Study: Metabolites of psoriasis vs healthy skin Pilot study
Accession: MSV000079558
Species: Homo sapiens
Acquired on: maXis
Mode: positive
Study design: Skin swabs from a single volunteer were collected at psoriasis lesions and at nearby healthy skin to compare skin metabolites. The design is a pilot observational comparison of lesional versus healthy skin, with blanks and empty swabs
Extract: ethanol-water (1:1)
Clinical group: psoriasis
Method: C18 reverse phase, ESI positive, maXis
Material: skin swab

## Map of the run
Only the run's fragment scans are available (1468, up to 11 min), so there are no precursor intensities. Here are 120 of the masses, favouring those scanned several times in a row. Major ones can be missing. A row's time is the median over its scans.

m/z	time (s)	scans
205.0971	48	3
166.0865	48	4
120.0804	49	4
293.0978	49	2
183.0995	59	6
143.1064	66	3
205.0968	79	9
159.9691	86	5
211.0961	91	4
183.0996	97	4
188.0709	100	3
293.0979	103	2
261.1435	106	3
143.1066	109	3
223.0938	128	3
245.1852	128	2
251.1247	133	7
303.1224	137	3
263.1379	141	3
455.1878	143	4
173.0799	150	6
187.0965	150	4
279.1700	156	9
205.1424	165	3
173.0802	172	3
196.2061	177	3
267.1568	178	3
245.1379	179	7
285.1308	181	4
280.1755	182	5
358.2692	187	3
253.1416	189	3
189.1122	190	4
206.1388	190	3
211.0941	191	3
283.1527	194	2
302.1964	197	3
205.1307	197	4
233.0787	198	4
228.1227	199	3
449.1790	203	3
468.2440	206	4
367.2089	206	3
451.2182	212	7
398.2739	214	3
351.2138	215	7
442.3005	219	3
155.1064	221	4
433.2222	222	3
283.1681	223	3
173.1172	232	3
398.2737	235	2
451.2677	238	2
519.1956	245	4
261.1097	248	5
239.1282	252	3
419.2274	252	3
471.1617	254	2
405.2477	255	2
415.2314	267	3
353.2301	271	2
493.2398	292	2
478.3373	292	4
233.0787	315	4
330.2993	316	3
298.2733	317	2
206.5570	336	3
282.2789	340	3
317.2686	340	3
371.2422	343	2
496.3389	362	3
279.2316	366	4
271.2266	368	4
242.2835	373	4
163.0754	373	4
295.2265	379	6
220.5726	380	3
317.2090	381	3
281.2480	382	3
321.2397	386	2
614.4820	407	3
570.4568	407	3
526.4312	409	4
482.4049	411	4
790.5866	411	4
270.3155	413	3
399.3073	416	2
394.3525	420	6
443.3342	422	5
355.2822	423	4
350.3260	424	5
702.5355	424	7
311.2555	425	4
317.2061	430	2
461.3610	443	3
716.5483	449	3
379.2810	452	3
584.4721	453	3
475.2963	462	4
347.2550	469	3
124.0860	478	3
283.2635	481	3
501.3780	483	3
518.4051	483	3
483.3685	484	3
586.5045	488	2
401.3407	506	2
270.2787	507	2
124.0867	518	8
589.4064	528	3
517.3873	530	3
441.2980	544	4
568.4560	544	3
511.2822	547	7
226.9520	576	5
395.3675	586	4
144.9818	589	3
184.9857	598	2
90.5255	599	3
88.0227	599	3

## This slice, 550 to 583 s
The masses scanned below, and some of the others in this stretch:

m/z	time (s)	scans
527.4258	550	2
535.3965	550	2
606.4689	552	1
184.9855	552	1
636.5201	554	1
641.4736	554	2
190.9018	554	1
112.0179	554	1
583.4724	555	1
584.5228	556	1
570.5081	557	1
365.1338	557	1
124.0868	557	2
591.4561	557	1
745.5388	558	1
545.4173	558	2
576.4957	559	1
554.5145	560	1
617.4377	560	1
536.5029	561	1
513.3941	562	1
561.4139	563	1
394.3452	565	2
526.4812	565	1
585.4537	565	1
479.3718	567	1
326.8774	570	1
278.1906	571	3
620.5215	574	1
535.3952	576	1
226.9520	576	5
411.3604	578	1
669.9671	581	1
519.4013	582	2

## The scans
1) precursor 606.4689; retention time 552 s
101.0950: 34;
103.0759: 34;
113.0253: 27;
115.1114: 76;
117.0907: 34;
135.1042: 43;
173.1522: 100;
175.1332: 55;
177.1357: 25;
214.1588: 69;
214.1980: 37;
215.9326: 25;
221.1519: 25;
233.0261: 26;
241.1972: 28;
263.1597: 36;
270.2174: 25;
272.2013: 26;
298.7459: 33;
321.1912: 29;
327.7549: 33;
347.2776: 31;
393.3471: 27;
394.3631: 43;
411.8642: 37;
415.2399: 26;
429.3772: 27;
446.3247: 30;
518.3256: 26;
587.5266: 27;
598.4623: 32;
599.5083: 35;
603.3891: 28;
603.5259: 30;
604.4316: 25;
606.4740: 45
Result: By mass alone: 117.0907 C6H13O2+, 103.0759 C5H11O2+.

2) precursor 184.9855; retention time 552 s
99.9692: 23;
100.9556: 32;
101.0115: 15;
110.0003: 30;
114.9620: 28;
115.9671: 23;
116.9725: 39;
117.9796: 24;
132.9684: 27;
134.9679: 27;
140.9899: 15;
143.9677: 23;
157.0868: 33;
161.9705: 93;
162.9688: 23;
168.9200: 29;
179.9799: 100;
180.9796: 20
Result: Likely inorganic or metal-containing ion.

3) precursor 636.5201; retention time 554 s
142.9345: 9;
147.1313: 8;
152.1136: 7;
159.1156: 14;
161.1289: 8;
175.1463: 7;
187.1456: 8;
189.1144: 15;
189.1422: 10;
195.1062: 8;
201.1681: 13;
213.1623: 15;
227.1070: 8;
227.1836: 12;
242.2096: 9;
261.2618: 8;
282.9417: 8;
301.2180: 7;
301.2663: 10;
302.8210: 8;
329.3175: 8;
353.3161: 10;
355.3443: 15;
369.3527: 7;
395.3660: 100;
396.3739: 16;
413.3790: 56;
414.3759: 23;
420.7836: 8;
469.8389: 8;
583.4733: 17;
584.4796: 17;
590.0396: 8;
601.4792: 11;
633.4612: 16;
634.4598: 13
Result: Ion formula probably C38H70NO6+.

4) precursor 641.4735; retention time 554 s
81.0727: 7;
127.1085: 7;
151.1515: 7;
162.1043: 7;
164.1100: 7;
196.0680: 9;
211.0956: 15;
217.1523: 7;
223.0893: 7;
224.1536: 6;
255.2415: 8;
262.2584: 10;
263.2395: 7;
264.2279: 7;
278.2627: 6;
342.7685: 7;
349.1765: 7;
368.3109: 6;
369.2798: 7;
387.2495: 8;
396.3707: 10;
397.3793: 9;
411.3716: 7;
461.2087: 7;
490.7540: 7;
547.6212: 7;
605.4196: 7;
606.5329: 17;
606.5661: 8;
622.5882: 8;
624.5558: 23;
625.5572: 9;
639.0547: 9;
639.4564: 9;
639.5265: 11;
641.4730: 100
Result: Ion formula probably C38H66NaO6+. This ion alone may not settle the call.

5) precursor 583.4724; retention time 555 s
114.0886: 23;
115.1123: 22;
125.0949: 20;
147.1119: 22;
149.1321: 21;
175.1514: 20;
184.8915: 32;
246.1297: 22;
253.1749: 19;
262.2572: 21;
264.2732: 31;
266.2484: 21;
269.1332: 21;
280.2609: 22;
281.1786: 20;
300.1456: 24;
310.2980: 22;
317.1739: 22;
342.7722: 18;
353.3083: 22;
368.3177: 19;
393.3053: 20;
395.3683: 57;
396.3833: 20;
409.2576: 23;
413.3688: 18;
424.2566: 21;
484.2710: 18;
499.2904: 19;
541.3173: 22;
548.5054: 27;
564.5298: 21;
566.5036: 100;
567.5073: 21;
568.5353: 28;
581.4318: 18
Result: By mass alone: 149.1321 C11H17+, 115.1123 C7H15O+.

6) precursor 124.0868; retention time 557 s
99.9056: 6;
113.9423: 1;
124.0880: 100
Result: Ion formula probably C6H10N3+. This scan alone may not settle the call.

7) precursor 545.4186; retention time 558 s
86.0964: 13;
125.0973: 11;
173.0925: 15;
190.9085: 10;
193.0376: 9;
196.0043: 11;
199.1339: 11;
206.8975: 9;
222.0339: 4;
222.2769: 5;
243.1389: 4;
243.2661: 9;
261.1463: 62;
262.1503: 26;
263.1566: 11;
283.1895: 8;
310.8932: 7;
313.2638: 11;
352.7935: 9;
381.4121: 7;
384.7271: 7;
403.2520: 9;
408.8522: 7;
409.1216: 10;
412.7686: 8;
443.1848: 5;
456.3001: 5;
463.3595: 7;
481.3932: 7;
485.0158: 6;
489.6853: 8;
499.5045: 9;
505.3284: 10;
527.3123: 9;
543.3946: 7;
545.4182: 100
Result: By mass alone: 173.0925 C7H13N2O3+, 86.0964 C5H12N+. Possible markers: 86.0964 (leucine or isoleucine immonium).

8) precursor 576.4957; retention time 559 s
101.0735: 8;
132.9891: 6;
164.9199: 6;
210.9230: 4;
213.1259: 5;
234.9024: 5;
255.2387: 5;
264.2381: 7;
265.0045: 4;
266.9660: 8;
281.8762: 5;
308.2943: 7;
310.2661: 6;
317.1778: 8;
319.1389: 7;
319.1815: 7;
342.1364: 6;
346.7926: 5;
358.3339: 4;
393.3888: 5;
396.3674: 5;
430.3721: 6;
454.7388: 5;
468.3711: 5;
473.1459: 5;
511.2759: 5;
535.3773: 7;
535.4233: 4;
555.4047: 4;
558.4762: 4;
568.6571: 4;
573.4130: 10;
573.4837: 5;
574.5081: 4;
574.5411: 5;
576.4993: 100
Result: Ion formula C34H67NNaO4+; adduct and structure open. This ion alone may not settle the call.

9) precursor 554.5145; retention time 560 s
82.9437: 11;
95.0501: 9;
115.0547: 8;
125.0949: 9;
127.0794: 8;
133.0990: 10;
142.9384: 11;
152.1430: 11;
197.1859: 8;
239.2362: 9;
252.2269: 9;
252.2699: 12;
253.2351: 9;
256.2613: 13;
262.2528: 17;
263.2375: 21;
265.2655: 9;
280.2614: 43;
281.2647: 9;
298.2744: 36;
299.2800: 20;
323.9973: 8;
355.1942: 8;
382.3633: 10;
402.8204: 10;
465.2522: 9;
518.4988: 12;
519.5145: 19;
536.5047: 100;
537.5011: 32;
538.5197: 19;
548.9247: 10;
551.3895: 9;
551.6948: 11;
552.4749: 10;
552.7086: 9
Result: Likely formula C34H67NO4 ([M+H]+, ion C34H68NO4+).

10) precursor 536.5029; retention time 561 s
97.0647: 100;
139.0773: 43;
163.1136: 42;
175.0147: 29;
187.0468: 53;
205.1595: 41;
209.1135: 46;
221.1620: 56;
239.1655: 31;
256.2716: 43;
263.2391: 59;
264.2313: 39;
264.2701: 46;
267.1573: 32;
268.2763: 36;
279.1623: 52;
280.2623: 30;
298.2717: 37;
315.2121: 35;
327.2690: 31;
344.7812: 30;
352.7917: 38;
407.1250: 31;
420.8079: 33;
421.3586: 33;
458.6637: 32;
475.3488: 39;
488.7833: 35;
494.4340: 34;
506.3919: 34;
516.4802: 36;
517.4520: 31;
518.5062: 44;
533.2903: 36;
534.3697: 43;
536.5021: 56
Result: Ion formula probably C34H66NO3+. This scan alone may not settle the call.

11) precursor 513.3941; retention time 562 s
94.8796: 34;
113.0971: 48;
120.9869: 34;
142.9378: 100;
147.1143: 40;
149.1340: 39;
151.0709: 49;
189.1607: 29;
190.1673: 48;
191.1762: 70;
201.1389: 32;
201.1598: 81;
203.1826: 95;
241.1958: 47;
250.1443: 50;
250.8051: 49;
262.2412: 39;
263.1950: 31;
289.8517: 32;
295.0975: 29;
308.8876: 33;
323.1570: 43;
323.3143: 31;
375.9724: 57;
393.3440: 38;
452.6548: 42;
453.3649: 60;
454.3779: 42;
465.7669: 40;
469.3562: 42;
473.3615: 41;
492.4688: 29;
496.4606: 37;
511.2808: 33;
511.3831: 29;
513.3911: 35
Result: Ion formula probably C33H53O4+. Much of the strong signal is not assigned to this ion.

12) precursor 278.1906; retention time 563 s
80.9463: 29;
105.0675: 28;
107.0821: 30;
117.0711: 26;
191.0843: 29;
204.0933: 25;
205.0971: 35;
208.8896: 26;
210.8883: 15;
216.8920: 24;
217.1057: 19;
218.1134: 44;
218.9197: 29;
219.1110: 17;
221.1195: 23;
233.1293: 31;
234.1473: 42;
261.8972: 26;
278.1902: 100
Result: Ion formula C20H24N+; adduct and structure open. Much of the strong signal is not assigned to this ion.

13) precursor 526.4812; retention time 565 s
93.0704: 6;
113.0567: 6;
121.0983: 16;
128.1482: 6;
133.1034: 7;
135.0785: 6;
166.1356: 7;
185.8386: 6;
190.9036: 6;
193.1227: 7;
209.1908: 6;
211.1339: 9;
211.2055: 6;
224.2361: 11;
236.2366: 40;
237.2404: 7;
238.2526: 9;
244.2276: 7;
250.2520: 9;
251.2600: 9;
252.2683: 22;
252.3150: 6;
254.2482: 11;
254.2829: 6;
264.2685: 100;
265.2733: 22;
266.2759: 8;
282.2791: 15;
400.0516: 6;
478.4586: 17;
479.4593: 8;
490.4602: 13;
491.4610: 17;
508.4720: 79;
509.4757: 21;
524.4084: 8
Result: Ion formula C32H64NO4+; adduct and structure open.
Peak assignments:
  93.0704: C7H9+
  193.1227: C12H17O2+
  209.1908: C14H25O+
  211.2055: C14H27O+
  236.2366: C16H30N+
  238.2526: C16H32N+
  244.2276: C14H30NO2+
  250.2520: C17H32N+
  252.2683: C17H34N+
  254.2482: C16H32NO+
  264.2685: C18H34N+
  282.2791: C18H36NO+
  490.4602: C32H60NO2+ loss of 2 H2O
  508.4720: C32H62NO3+ loss of H2O

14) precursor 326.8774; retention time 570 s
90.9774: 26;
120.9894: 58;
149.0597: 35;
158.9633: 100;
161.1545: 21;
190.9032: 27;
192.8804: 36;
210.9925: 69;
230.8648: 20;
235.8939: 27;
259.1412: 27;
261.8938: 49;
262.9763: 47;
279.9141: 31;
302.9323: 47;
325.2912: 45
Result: Likely inorganic or metal-containing ion.

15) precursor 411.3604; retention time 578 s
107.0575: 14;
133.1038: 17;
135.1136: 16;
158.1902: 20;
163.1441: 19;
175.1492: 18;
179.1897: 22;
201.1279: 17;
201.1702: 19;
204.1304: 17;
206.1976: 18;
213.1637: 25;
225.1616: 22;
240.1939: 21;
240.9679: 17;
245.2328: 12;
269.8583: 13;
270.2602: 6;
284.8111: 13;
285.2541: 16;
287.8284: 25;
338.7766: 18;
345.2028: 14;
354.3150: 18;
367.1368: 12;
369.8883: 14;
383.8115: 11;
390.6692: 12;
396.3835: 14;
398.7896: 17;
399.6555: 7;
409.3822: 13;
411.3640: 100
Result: By mass alone: 163.1441 C7H19N2O2+, 158.1902 C10H24N+.

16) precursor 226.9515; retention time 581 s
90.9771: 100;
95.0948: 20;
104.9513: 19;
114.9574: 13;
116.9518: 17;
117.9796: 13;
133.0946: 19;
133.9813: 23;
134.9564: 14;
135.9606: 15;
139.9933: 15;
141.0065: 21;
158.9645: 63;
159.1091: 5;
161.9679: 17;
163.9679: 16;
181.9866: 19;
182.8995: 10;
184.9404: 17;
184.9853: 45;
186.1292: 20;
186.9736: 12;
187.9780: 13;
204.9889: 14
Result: Likely salt cluster ion.

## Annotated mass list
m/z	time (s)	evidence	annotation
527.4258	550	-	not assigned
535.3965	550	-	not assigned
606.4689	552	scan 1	not assigned
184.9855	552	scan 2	probably an inorganic or metal-containing ion
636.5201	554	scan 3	tentatively C38H70NO6+
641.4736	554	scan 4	tentatively C38H66NaO6+
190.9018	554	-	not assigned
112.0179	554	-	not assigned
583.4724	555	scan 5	not assigned
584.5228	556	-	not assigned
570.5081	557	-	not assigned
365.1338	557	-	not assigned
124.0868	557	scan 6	tentatively C6H10N3+
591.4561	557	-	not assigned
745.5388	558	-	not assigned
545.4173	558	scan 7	not assigned
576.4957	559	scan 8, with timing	probably [M+Na]+ of the molecule that gives 554.5145 (C34H67NO4)
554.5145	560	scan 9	probably C34H67NO4 [M+H]+
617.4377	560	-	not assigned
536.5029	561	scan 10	tentatively C34H66NO3+
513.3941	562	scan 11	tentatively C33H53O4+ (the spectrum may be mixed)
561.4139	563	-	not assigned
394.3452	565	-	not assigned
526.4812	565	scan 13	C32H64NO4+
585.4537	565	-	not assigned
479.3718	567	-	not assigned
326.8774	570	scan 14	probably an inorganic or metal-containing ion
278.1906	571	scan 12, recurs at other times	probably C20H24N+ (the spectrum may be mixed) (perhaps background, or a peak's tail)
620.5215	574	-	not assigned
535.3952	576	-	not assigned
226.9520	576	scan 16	probably a salt cluster ion
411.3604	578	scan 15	not assigned
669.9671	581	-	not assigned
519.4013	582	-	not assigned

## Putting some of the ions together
- At 560 s, 2 masses probably come from one molecule, C34H67NO4: 554.5145 [M+H]+ and 576.4957 [M+Na]+.